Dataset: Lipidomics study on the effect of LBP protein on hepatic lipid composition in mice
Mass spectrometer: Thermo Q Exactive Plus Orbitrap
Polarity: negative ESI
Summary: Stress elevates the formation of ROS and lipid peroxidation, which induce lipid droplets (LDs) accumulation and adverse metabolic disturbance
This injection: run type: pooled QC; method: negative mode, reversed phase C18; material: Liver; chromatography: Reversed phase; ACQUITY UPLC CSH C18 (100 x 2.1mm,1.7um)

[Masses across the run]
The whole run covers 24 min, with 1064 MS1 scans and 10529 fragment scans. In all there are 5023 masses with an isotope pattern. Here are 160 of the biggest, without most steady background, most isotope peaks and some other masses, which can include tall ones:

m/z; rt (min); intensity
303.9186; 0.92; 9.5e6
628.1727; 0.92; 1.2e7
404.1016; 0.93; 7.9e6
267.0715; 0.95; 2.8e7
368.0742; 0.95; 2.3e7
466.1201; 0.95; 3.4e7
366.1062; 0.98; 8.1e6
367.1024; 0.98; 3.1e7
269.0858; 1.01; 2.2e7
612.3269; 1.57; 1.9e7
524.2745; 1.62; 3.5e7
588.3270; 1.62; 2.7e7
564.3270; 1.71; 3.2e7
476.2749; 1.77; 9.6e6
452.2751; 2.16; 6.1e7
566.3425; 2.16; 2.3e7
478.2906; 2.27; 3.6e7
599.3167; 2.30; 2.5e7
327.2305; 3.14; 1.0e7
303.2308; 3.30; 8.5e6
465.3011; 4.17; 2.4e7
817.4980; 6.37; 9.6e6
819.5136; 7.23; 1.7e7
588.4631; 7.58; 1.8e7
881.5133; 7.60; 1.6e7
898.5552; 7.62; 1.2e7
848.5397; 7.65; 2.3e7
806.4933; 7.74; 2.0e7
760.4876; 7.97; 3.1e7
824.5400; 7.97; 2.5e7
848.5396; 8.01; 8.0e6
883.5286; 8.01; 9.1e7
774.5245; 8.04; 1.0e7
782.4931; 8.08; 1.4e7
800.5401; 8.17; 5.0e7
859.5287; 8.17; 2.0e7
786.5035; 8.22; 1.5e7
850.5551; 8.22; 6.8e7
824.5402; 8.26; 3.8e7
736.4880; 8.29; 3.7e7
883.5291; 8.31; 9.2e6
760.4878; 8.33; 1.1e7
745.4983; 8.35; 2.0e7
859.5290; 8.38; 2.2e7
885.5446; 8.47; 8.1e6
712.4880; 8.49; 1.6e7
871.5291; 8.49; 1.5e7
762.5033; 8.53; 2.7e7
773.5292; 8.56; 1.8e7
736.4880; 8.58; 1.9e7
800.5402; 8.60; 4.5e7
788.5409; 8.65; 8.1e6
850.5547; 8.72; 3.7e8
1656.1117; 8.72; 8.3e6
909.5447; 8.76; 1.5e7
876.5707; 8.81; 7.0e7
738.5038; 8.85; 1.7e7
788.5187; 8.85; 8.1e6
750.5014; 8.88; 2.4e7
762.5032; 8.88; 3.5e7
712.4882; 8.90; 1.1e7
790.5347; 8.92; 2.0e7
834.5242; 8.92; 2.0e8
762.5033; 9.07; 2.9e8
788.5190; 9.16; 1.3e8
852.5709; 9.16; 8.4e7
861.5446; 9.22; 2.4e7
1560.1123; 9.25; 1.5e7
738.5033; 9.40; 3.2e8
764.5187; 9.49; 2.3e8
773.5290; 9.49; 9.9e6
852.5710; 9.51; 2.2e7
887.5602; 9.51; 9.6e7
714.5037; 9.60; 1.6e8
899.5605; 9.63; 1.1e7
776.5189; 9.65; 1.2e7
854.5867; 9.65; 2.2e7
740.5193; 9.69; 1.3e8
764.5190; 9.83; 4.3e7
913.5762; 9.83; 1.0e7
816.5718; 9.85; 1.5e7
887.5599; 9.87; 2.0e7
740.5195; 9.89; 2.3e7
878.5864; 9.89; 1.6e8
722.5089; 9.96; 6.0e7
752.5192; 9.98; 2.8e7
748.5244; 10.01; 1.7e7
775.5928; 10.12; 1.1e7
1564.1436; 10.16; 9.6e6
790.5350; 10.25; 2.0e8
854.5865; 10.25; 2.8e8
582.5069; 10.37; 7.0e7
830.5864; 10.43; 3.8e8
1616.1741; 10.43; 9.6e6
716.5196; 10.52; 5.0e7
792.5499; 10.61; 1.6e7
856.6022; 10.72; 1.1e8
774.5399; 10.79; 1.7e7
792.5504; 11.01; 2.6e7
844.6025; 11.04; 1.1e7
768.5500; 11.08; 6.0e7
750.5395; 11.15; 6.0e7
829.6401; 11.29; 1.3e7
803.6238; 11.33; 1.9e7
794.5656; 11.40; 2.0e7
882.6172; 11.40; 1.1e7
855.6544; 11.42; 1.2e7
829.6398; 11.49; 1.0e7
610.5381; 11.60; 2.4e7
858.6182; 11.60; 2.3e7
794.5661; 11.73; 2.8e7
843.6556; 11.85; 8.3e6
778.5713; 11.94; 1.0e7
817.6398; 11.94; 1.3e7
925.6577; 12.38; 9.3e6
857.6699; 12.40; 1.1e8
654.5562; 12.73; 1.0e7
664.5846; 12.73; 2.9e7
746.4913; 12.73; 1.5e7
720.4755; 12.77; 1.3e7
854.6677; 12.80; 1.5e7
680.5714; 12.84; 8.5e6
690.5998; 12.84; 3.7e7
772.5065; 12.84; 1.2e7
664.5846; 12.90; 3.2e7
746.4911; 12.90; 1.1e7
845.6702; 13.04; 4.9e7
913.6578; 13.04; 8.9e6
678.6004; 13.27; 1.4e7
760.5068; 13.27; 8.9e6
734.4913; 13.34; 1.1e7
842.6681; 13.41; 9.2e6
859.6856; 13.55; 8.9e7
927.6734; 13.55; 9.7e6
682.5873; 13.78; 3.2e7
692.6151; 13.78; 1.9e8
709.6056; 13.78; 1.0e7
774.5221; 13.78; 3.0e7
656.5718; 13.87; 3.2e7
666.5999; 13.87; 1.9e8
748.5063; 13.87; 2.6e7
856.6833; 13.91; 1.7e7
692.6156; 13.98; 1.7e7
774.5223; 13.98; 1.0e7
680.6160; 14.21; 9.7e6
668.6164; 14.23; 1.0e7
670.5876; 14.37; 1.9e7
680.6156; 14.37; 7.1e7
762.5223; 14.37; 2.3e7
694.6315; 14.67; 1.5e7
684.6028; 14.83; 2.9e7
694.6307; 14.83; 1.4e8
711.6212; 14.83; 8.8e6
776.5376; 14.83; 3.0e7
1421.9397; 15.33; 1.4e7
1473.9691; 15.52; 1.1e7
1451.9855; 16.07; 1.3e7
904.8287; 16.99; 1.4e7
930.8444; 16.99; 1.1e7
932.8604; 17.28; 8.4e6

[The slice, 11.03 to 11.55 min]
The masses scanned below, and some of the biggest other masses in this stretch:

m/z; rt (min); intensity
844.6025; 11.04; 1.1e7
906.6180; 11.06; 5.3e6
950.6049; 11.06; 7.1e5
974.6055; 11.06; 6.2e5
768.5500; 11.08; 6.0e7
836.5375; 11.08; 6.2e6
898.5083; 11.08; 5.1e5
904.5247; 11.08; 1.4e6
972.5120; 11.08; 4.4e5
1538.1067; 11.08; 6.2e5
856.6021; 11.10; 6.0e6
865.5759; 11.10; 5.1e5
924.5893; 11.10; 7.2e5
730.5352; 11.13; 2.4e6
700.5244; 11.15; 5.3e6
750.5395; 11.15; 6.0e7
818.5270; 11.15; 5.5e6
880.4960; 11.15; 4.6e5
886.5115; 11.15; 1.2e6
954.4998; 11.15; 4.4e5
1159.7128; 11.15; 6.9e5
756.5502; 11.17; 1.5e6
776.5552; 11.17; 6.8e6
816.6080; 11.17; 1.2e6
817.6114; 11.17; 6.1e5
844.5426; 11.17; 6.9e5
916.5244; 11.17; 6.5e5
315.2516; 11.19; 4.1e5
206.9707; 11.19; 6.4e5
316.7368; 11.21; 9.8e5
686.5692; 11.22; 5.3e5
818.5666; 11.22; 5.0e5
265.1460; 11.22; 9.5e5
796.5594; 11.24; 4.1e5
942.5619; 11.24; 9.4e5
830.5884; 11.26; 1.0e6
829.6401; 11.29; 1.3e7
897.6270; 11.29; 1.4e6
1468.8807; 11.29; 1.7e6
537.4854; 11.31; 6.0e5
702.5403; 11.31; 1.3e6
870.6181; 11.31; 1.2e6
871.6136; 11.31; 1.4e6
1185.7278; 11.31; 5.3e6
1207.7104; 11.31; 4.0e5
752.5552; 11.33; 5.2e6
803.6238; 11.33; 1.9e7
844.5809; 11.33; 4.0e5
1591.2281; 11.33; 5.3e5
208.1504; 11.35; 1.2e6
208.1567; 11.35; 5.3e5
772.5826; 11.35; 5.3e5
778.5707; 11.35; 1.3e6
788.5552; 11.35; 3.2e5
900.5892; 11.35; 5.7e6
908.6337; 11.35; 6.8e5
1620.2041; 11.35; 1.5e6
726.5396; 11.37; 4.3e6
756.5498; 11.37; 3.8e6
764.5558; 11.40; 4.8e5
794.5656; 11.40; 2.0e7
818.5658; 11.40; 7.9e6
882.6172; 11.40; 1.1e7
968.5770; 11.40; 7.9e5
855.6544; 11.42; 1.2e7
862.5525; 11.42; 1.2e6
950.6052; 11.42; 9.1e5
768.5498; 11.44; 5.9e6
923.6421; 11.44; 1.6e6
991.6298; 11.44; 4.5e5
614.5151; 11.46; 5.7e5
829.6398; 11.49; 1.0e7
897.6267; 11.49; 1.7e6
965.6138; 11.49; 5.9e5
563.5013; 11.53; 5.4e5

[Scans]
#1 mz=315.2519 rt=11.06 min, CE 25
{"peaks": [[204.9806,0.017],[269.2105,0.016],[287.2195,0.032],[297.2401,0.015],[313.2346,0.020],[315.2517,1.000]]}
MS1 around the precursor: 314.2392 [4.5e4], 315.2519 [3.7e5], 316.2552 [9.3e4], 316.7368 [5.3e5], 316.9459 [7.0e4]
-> C18H35O4-; most likely C18H36O4 as [M-H]-. No structure assigned.

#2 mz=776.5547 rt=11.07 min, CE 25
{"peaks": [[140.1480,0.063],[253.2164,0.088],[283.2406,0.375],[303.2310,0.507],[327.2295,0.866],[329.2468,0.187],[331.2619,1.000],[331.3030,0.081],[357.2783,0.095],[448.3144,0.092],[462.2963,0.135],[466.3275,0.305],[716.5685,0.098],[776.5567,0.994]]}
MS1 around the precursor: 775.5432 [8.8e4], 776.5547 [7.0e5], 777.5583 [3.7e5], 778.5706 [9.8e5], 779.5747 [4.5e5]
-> A weak lead: PE O-40:6, C45H80NO7P, [M-H]-. Estimated probability 0.51.
Peak assignments:
- 253.2164 C16H29O2-
- 283.2406 C21H31-
- 303.2310 C20H31O2-
- 327.2295 C22H31O2-
- 329.2468 C22H33O2-
- 331.2619 C22H35O2-
- 462.2963 C23H45NO6P-
- 466.3275 C23H49NO6P-
- 776.5567 precursor

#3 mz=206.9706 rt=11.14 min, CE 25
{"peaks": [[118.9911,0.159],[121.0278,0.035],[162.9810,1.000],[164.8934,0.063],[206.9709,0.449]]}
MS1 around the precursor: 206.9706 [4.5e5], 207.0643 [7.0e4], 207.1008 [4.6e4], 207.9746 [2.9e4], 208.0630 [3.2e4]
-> Reads as inorganic or metal-containing ion. This scan alone may not settle the call. Estimated probability 0.78.

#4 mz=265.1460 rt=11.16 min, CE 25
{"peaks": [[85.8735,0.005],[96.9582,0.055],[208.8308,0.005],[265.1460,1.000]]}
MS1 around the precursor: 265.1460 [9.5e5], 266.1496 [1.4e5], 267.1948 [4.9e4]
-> Composition C12H25O4S-; not identified further. This scan alone may not settle the call.

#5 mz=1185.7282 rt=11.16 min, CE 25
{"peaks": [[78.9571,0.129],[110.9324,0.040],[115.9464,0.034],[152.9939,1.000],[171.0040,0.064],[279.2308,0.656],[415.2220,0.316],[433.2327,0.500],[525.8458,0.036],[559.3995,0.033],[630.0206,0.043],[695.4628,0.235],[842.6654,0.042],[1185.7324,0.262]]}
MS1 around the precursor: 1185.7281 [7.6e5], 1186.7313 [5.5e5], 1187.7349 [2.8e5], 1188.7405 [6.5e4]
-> C63H111O16P2-; most likely C63H112O16P2 as [M-H]-. No structure assigned. Estimated probability 0.74. Likely class: Glycerophospholipids.
Peak assignments:
- 152.9939 C3H6O5P-
- 279.2308 C18H31O2-
- 415.2220 C21H36O6P-
- 433.2327 C21H38O7P-
- 1185.7324 precursor
Possible structures for C63H112O16P2 [M-H]- (probability):
- CCCCCC=CCC=CCCCCCCCC(=O)OCC(O)COP(=O)(O)OCC(O)COP(=O)(O)OCC(COC(=O)CCCCCCCC=CCC=CCCCCC)OC(=O)CCCCCCCC=CCC=CCCCCC 43%
- 1,2,2'-trilinoleoyl-,1'-monolysocardiolipin, CCCCCC=CCC=CCCCCCCCC(=O)OCC(COP(=O)(O)OCC(O)COP(=O)(O)OCC(CO)OC(=O)CCCCCCCC=CCC=CCCCCC)OC(=O)CCCCCCCC=CCC=CCCCCC 15%
- not listed 42%

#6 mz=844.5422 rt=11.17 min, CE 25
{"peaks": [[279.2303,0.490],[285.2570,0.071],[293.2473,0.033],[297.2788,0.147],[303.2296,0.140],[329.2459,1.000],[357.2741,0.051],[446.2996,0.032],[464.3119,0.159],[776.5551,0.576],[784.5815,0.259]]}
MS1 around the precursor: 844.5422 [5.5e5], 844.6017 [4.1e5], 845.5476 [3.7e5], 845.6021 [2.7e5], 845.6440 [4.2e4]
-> Comes out with scan 2, and together they fit one molecule, C45H80NO7P, as [M-H]- there and [M-H+HCOONa]- here. From this scan alone: A weak lead: PE O-42:9, C47H78NO7P, [M+HCOO]-. Estimated probability 0.66.
Peak assignments:
- 279.2303 C18H31O2-
- 285.2570 C21H33-
- 329.2459 C22H33O2-
- 464.3119 C23H47NO6P-

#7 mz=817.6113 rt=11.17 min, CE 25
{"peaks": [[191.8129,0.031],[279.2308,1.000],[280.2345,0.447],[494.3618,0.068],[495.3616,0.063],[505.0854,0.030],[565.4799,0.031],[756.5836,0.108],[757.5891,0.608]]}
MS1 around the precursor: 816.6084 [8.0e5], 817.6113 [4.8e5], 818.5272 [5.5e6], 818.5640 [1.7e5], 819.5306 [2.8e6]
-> Probably PC O-36:2, C44H86NO7P, as [M+HCOO]-. What was isolated is the M+1 isotope of that ion. Estimated probability 0.86.

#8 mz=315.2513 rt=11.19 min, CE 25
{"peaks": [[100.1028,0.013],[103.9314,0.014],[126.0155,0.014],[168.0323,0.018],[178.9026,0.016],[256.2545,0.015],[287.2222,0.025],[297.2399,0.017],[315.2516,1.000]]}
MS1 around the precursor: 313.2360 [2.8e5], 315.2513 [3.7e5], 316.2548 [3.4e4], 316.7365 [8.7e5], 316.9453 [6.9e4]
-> Tentative composition C18H35O4-. This scan alone may not settle the call.

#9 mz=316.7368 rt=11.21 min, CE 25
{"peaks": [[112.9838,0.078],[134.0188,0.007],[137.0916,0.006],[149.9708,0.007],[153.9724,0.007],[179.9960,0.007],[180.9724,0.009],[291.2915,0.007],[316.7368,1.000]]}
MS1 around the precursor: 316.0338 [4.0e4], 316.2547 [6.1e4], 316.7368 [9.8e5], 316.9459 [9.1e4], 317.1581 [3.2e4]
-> Reads as inorganic or metal-containing ion. Estimated probability 0.65.

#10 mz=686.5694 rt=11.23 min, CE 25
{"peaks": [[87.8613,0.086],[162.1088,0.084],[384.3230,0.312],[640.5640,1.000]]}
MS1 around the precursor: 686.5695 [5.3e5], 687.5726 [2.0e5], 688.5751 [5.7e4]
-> Composition C43H76NO5-; not identified further. Estimated probability 0.93. Likely class: Sphingolipids.
Peak assignments:
- 640.5640 C42H74NO3- loss of CH2O2

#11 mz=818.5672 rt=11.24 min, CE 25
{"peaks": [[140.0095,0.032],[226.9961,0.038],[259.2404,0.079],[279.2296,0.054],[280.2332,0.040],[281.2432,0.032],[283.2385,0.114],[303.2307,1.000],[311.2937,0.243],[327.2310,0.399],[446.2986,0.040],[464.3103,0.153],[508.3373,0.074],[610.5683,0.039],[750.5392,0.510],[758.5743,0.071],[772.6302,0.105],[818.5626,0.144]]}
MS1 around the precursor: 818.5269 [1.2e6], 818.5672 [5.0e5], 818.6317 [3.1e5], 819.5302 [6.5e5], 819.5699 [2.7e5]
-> A weak lead: PE 42:6, C47H82NO8P, [M-H]-. This scan alone may not settle the call. Estimated probability 0.57. The spectrum may be mixed.
Peak assignments:
- 259.2404 C19H31-
- 303.2307 C20H31O2-
- 311.2937 C20H39O2-
- 327.2310 C22H31O2-
- 464.3103 C23H47NO6P-
- 508.3373 C25H51NO7P-
- 750.5392 C43H77NO7P- loss of C4H4O
- 818.5626 precursor

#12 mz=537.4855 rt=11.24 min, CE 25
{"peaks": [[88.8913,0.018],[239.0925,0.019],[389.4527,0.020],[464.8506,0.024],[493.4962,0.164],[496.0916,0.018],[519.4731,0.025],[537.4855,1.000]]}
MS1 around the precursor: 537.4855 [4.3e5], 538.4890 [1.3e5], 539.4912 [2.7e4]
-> Composition C34H65O4-; not identified further. Estimated probability 0.98. Likely class: Fatty Acyls.
Peak assignments:
- 493.4962 C33H65O2- loss of CO2
- 519.4731 C34H63O3- loss of H2O
- 537.4855 precursor
Possible structures for C34H66O4 [M-H]- (probability):
- 2,5-di(tetradecyl)hexanedioic acid, CCCCCCCCCCCCCCC(CCC(CCCCCCCCCCCCCC)C(=O)O)C(=O)O 9%
- 4,5-Ditridecyl-octanedioic acid, CCCCCCCCCCCCCC(CCC(=O)O)C(CCCCCCCCCCCCC)CCC(=O)O 7%
- 2-hexadecyl-3-tetradecylbutanedioic acid, CCCCCCCCCCCCCCCCC(C(=O)O)C(CCCCCCCCCCCCCC)C(=O)O 5%
- 2-decyl-3-icosylbutanedioic acid, CCCCCCCCCCCCCCCCCCCCC(C(=O)O)C(CCCCCCCCCC)C(=O)O 5%
- not listed 74%

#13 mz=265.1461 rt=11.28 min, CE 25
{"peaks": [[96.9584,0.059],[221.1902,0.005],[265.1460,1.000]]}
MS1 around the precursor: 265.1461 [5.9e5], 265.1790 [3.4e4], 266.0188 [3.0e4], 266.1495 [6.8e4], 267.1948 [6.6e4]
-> Reads as inorganic or metal-containing ion. This scan alone may not settle the call. Estimated probability 0.78.

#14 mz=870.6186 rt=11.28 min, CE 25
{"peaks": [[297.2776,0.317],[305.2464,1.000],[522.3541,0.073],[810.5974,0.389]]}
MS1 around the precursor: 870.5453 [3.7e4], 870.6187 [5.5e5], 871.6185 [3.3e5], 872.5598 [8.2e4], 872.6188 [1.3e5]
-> PC 19:0_20:3, C47H88NO8P, [M+HCOO]-; phosphatidylcholine by its class-specific fragments. Chain lengths come from the fragments; sn-positions and double-bond positions are open.
Peak assignments:
- 297.2776 C19H37O2-
- 305.2464 C20H33O2-
- 810.5974 C46H85NO8P- loss of C2H4O2

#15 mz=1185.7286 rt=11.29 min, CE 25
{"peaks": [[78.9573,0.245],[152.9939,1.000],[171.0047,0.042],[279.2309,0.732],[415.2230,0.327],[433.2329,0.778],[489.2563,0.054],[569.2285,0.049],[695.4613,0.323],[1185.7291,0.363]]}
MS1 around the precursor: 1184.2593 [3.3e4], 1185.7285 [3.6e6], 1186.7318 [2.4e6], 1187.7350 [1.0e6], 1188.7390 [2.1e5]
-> C63H111O16P2-; most likely C63H112O16P2 as [M-H]-. No structure assigned. Estimated probability 0.74. Likely class: Glycerophospholipids.
Peak assignments:
- 152.9939 C3H6O5P-
- 171.0047 C3H8O6P-
- 279.2309 C18H31O2-
- 415.2230 C21H36O6P-
- 433.2329 C21H38O7P-
- 489.2563 C38H33-
- 695.4613 C39H68O8P-
- 1185.7291 precursor
Possible structures for C63H112O16P2 [M-H]- (probability):
- CCCCCC=CCC=CCCCCCCCC(=O)OCC(O)COP(=O)(O)OCC(O)COP(=O)(O)OCC(COC(=O)CCCCCCCC=CCC=CCCCCC)OC(=O)CCCCCCCC=CCC=CCCCCC 43%
- 1,2,2'-trilinoleoyl-,1'-monolysocardiolipin, CCCCCC=CCC=CCCCCCCCC(=O)OCC(COP(=O)(O)OCC(O)COP(=O)(O)OCC(CO)OC(=O)CCCCCCCC=CCC=CCCCCC)OC(=O)CCCCCCCC=CCC=CCCCCC 15%
- not listed 42%

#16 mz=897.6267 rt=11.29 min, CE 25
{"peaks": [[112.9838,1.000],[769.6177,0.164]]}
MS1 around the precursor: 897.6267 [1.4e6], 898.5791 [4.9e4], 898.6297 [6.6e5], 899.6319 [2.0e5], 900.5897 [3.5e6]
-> Composition C47H91N2NaO10P-; not identified further. Another ion of the same compound would help confirm this. Estimated probability 0.92.
Peak assignments:
- 112.9838 C2H2NaO4-
- 769.6177 C44H86N2O6P- loss of C3H5NaO4

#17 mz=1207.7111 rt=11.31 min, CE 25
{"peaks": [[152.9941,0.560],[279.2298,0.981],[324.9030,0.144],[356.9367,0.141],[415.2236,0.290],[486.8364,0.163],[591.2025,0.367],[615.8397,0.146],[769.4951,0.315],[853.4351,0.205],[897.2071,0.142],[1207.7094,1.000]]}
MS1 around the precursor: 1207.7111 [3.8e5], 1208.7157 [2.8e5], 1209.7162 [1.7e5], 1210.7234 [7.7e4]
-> Appears at about the same time as scan 5, and the two masses fit one molecule, C63H112O16P2, as [M-H]- there and [M+Na-2H]- here. The ion is then C63H110NaO16P2-.
Peak assignments:
- 279.2298 C18H31O2-
- 356.9367 C6H8NaO12P2-
- 415.2236 C28H31O3-
- 1207.7094 precursor

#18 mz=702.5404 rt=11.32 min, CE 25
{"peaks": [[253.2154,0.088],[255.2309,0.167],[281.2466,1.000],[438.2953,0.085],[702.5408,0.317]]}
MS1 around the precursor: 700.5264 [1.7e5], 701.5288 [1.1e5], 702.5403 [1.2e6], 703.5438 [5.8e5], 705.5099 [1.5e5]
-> Composition C39H77NO7P-; not identified further. Estimated probability 1.00. Likely class: Glycerophospholipids.
Peak assignments:
- 253.2154 C16H29O2-
- 255.2309 C16H31O2-
- 281.2466 C18H33O2-
- 438.2953 C21H45NO6P-
- 702.5408 precursor

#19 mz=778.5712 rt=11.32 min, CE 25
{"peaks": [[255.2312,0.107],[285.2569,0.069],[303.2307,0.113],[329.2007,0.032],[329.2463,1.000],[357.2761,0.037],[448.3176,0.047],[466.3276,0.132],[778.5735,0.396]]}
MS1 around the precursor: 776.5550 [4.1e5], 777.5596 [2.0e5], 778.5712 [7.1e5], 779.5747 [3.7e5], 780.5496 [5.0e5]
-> C45H81NO7P-; most likely C45H82NO7P as [M-H]-. No structure assigned. Estimated probability 0.97. Likely class: Glycerophospholipids.
Peak assignments:
- 255.2312 C16H31O2-
- 285.2569 C21H33-
- 303.2307 C20H31O2-
- 329.2463 C22H33O2-
- 448.3176 C23H47NO5P-
- 466.3276 C23H49NO6P-
- 778.5735 precursor

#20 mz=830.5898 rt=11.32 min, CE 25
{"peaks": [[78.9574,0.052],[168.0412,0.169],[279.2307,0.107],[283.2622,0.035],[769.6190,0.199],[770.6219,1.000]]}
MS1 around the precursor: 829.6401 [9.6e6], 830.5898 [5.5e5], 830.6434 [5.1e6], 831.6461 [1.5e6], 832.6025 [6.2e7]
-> Tentative composition C45H85NO10P-. This scan alone may not settle the call. The spectrum may be mixed.

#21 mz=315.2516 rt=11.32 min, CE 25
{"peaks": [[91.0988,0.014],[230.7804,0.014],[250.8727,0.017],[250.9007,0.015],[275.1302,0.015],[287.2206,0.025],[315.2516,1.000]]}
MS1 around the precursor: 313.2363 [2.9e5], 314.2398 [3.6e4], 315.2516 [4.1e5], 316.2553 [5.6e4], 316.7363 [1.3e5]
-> Tentative composition C18H35O4-. This scan alone may not settle the call.

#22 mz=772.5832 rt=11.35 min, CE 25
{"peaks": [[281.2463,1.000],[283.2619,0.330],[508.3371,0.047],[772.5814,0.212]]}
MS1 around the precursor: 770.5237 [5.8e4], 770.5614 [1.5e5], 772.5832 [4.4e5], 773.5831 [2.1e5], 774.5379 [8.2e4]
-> C43H83NO8P-; most likely C43H84NO8P as [M-H]-. No structure assigned. Estimated probability 0.99. Likely class: Glycerophospholipids.
Peak assignments:
- 281.2463 C18H33O2-
- 283.2619 C18H35O2-
- 508.3371 C25H51NO7P-
- 772.5814 precursor
Possible structures for C43H84NO8P [M-H]- (probability):
- PE-NMe2(18:1(11Z)/18:0), CCCCCCC=CCCCCCCCCCC(=O)OCC(COP(=O)(O)OCCN(C)C)OC(=O)CCCCCCCCCCCCCCCCC 7%
- CCCCCCCCC=CCCCCCCCC(=O)OC(COC(=O)CCCCCCCCCCCCCCCCC)COP(=O)([O-])OC[N+](C)(C)C 4%
- not listed 89%

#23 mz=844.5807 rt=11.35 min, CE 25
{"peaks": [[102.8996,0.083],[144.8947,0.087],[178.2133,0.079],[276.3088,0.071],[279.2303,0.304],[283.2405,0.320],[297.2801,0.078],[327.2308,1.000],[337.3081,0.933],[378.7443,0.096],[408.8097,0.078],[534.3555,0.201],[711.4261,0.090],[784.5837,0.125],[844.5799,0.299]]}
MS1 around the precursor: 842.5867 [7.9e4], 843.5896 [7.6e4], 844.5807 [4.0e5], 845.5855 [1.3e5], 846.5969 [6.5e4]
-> C49H83NO8P-; most likely C49H84NO8P as [M-H]-. No structure assigned. Estimated probability 0.98. Likely class: Glycerophospholipids.
Peak assignments:
- 279.2303 C18H31O2-
- 283.2405 C21H31-
- 327.2308 C22H31O2-
- 337.3081 C22H41O2-
- 534.3555 C34H48NO4-
- 844.5799 precursor

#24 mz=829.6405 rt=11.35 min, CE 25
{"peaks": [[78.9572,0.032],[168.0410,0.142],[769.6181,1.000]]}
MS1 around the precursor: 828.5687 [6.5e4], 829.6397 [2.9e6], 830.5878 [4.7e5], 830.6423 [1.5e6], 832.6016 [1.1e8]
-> [M+HCOO]- of SM 40:2;O2, C45H89N2O6P. Estimated probability 0.91.
Peak assignments:
- 168.0410 C4H11NO4P-
- 769.6181 C44H86N2O6P- loss of C2H4O2

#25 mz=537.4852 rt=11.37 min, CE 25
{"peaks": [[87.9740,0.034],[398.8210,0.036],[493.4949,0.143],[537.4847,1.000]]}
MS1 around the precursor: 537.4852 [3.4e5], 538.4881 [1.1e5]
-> C34H65O4-; most likely C34H66O4 as [M-H]-. No structure assigned. Estimated probability 0.78. Likely class: Fatty Acyls.
Peak assignments:
- 493.4949 C33H65O2- loss of CO2
- 537.4847 precursor
Possible structures for C34H66O4 [M-H]- (probability):
- 2,5-di(tetradecyl)hexanedioic acid, CCCCCCCCCCCCCCC(CCC(CCCCCCCCCCCCCC)C(=O)O)C(=O)O 7%
- 2,25-dibutylhexacosanedioic acid, CCCCC(CCCCCCCCCCCCCCCCCCCCCCC(CCCC)C(=O)O)C(=O)O 6%
- 2-hexadecyl-3-tetradecylbutanedioic acid, CCCCCCCCCCCCCCCCC(C(=O)O)C(CCCCCCCCCCCCCC)C(=O)O 4%
- not listed 83%

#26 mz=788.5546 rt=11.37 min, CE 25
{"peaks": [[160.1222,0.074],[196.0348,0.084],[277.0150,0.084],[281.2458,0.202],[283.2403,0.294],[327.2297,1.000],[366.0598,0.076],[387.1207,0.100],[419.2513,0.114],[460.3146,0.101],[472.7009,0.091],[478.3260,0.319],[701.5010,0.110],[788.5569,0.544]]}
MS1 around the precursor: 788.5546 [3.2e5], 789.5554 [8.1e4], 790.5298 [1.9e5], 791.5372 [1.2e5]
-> C46H79NO7P-; most likely C46H80NO7P as [M-H]-. No structure assigned. Estimated probability 0.96. Likely class: Glycerophospholipids.
Peak assignments:
- 281.2458 C18H33O2-
- 283.2403 C21H31-
- 327.2297 C22H31O2-
- 478.3260 C24H49NO6P-
- 788.5569 precursor

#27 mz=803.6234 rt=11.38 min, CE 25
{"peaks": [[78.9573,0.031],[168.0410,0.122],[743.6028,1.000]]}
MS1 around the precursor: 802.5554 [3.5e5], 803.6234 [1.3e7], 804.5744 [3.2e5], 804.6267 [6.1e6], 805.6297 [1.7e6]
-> [M+HCOO]- of SM 38:1;O2, C43H87N2O6P. Estimated probability 0.99.
Peak assignments:
- 168.0410 C4H11NO4P-
- 743.6028 C42H84N2O6P- loss of C2H4O2

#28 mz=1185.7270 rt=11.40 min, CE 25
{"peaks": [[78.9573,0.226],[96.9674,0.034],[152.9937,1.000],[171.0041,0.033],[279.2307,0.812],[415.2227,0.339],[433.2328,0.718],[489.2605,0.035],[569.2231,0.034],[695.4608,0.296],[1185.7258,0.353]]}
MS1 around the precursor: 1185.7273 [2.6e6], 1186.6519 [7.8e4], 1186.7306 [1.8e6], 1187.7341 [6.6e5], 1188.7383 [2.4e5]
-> C63H111O16P2-; most likely C63H112O16P2 as [M-H]-. No structure assigned. Estimated probability 0.74. Likely class: Glycerophospholipids.
Peak assignments:
- 152.9937 C3H6O5P-
- 279.2307 C18H31O2-
- 415.2227 C21H36O6P-
- 433.2328 C21H38O7P-
- 695.4608 C39H68O8P-
- 1185.7258 precursor
Possible structures for C63H112O16P2 [M-H]- (probability):
- CCCCCC=CCC=CCCCCCCCC(=O)OCC(O)COP(=O)(O)OCC(O)COP(=O)(O)OCC(COC(=O)CCCCCCCC=CCC=CCCCCC)OC(=O)CCCCCCCC=CCC=CCCCCC 43%
- 1,2,2'-trilinoleoyl-,1'-monolysocardiolipin, CCCCCC=CCC=CCCCCCCCC(=O)OCC(COP(=O)(O)OCC(O)COP(=O)(O)OCC(CO)OC(=O)CCCCCCCC=CCC=CCCCCC)OC(=O)CCCCCCCC=CCC=CCCCCC 15%
- not listed 42%

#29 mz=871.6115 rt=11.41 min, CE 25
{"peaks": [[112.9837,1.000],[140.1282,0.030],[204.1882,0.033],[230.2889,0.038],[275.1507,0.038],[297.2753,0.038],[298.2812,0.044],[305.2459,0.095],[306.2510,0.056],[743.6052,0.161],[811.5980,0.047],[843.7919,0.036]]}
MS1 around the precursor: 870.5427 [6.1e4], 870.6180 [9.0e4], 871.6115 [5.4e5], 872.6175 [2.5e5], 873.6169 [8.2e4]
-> Comes out with scan 27, and together they fit one molecule, C43H87N2O6P, as [M+HCOO]- there and [M+HCOO+HCOONa]- here. That would make the ion C45H89N2NaO10P-.

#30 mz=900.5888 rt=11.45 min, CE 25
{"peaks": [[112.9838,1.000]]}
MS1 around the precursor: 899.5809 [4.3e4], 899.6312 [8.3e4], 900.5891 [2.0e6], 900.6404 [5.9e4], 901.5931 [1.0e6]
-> Tentative composition C48H87NO12P-. Another ion of the same compound would help confirm this. Much of the strong signal is not assigned to this ion.

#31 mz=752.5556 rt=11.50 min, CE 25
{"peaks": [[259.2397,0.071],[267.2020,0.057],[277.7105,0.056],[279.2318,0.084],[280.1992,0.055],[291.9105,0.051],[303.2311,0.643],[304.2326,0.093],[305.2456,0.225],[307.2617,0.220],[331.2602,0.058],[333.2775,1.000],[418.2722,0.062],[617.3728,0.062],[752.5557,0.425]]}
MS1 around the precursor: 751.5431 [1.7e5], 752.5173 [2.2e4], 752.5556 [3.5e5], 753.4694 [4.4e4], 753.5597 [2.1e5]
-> C43H79NO7P-; most likely C43H80NO7P as [M-H]-. No structure assigned. Estimated probability 0.93. Likely class: Glycerophospholipids. This scan alone may not settle the call.
Peak assignments:
- 279.2318 C18H31O2-
- 303.2311 C20H31O2-
- 305.2456 C20H33O2-
- 307.2617 C20H35O2-
- 333.2775 C22H37O2-
- 752.5557 precursor

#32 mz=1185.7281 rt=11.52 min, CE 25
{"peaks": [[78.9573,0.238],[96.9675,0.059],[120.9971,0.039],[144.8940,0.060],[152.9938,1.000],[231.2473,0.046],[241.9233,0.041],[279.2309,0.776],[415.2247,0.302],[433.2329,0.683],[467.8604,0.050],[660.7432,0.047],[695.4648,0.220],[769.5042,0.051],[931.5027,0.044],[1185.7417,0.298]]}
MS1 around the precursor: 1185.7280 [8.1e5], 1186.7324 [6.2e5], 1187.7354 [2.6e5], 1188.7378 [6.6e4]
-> C63H111O16P2-; most likely C63H112O16P2 as [M-H]-. No structure assigned. Estimated probability 0.74. Likely class: Glycerophospholipids.
Peak assignments:
- 152.9938 C3H6O5P-
- 279.2309 C18H31O2-
- 415.2247 C28H31O3-
- 433.2329 C21H38O7P-
- 931.5027 C47H81O14P2-
Possible structures for C63H112O16P2 [M-H]- (probability):
- CCCCCC=CCC=CCCCCCCCC(=O)OCC(O)COP(=O)(O)OCC(O)COP(=O)(O)OCC(COC(=O)CCCCCCCC=CCC=CCCCCC)OC(=O)CCCCCCCC=CCC=CCCCCC 43%
- 1,2,2'-trilinoleoyl-,1'-monolysocardiolipin, CCCCCC=CCC=CCCCCCCCC(=O)OCC(COP(=O)(O)OCC(O)COP(=O)(O)OCC(CO)OC(=O)CCCCCCCC=CCC=CCCCCC)OC(=O)CCCCCCCC=CCC=CCCCCC 15%
- not listed 42%

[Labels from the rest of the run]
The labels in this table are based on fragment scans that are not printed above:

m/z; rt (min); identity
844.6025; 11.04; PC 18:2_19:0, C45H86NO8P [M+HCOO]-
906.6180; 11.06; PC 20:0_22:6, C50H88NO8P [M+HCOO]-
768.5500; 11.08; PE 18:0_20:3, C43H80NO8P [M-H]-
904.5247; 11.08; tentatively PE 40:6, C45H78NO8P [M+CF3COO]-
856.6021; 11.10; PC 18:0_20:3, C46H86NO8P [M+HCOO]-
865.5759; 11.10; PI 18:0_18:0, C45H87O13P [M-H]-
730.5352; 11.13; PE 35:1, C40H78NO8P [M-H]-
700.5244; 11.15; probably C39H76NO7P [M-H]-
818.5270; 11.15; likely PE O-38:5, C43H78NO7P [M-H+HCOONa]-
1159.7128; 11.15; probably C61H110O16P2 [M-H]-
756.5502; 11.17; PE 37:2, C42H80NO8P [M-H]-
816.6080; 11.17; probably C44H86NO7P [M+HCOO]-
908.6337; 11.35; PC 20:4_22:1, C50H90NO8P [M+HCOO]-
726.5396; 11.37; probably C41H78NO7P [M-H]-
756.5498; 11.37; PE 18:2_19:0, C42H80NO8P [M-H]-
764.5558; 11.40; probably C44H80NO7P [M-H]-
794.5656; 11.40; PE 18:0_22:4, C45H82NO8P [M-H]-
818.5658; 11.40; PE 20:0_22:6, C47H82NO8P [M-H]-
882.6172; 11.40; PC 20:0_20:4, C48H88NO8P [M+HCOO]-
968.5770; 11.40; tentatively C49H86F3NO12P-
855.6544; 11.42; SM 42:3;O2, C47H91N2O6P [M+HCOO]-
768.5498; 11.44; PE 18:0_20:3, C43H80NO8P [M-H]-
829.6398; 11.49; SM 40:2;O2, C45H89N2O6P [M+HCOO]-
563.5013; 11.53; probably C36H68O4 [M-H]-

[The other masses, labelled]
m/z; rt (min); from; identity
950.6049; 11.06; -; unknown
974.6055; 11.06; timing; probably [M+HCOO+HCOONa]- of the molecule that gives 906.6180 (PC 20:0_22:6)
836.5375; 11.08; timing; probably [M-H+HCOONa]- of the molecule that gives 768.5500 (PE 18:0_20:3)
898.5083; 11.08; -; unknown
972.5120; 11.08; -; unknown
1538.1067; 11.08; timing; probably [2M-H]- of the molecule that gives 768.5500 (PE 18:0_20:3)
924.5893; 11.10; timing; probably [M+HCOO+HCOONa]- of the molecule that gives 856.6021 (PC 18:0_20:3)
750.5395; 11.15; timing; probably [M-H]- of the molecule that gives 818.5270 (likely PE O-38:5)
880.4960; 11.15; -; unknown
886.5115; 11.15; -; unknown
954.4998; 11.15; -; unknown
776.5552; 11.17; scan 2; tentatively PE O-40:6, C45H80NO7P [M-H]-
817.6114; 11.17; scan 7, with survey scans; probably an isotope peak of 816.6080
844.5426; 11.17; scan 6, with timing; tentatively PE O-42:9, C47H78NO7P [M+HCOO]-, though it may just be [M-H+HCOONa]- of the molecule that gives 776.5552 (tentatively PE O-40:6)
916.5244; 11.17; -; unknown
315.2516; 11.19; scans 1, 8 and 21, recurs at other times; probably C18H36O4 [M-H]- (perhaps background, or a peak's tail)
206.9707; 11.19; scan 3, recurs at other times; probably an inorganic or metal-containing ion (perhaps background, or a peak's tail)
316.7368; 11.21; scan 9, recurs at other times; probably an inorganic or metal-containing ion (perhaps background, or a peak's tail)
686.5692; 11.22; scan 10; C43H76NO5-
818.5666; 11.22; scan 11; tentatively PE 42:6, C47H82NO8P [M-H]- (the spectrum may be mixed)
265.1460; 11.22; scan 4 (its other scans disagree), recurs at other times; probably C12H25O4S- (perhaps background, or a peak's tail)
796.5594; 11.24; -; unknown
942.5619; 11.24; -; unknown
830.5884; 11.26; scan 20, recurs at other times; tentatively C45H85NO10P- (the spectrum may be mixed) (perhaps background, or a peak's tail)
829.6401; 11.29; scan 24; SM 40:2;O2, C45H89N2O6P [M+HCOO]-
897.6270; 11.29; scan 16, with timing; probably [M+HCOO+HCOONa]- of the molecule that gives 829.6401 (SM 40:2;O2)
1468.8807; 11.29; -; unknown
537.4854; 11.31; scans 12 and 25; probably C34H66O4 [M-H]-
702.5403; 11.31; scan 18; C39H77NO7P-
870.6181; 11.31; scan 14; PC 19:0_20:3, C47H88NO8P [M+HCOO]-
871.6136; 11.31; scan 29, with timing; probably [M+HCOO+HCOONa]- of the molecule that gives 803.6238 (SM 38:1;O2)
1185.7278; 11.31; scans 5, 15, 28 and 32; probably C63H112O16P2 [M-H]-
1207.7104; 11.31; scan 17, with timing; probably [M+Na-2H]- of the molecule that gives 1185.7278 (C63H112O16P2)
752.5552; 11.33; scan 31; probably C43H80NO7P [M-H]-
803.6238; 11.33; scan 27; SM 38:1;O2, C43H87N2O6P [M+HCOO]-
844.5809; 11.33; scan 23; probably C49H84NO8P [M-H]-
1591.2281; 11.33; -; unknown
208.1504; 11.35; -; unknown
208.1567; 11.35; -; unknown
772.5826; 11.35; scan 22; probably C43H84NO8P [M-H]-
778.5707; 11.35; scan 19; probably C45H82NO7P [M-H]-
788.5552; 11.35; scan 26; probably C46H80NO7P [M-H]-
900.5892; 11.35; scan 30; tentatively C48H87NO12P- (the spectrum may be mixed)
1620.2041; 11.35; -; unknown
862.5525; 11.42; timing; probably [M-H+HCOONa]- of the molecule that gives 794.5656 (PE 18:0_22:4)
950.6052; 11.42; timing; probably [M+HCOO+HCOONa]- of the molecule that gives 882.6172 (PC 20:0_20:4)
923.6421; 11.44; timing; probably [M+HCOO+HCOONa]- of the molecule that gives 855.6544 (SM 42:3;O2)
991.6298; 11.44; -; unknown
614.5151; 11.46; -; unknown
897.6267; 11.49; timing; probably [M+HCOO+HCOONa]- of the molecule that gives 829.6398 (SM 40:2;O2)
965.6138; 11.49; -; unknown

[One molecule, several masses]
- At 11.06 min, 2 masses probably come from one molecule, PC 20:0_22:6 (C50H88NO8P): 906.6180 [M+HCOO]- and 974.6055 [M+HCOO+HCOONa]-.
- At 11.08 min, 3 masses probably come from one molecule, PE 18:0_20:3 (C43H80NO8P): 768.5500 [M-H]-, 836.5375 [M-H+HCOONa]- and 1538.1067 [2M-H]-.
- At 11.10 min, 2 masses probably come from one molecule, PC 18:0_20:3 (C46H86NO8P): 856.6021 [M+HCOO]- and 924.5893 [M+HCOO+HCOONa]-.
- At 11.15 min, 2 masses probably come from one molecule, likely PE O-38:5 (C43H78NO7P): 818.5270 [M-H+HCOONa]- and 750.5395 [M-H]-.
- At 11.29 min, 2 masses probably come from one molecule, SM 40:2;O2 (C45H89N2O6P): 829.6401 [M+HCOO]- and 897.6270 [M+HCOO+HCOONa]-.
- At 11.31 min, 2 masses probably come from one molecule, C63H112O16P2: 1185.7278 [M-H]- and 1207.7104 [M+Na-2H]-.
- At 11.33 min, 2 masses probably come from one molecule, SM 38:1;O2 (C43H87N2O6P): 803.6238 [M+HCOO]- and 871.6136 [M+HCOO+HCOONa]-.
- At 11.40 min, 2 masses probably come from one molecule, PE 18:0_22:4 (C45H82NO8P): 794.5656 [M-H]- and 862.5525 [M-H+HCOONa]-.
- At 11.40 min, 2 masses probably come from one molecule, PC 20:0_20:4 (C48H88NO8P): 882.6172 [M+HCOO]- and 950.6052 [M+HCOO+HCOONa]-.
- At 11.42 min, 2 masses probably come from one molecule, SM 42:3;O2 (C47H91N2O6P): 855.6544 [M+HCOO]- and 923.6421 [M+HCOO+HCOONa]-.
- At 11.49 min, 2 masses probably come from one molecule, SM 40:2;O2 (C45H89N2O6P): 829.6398 [M+HCOO]- and 897.6267 [M+HCOO+HCOONa]-.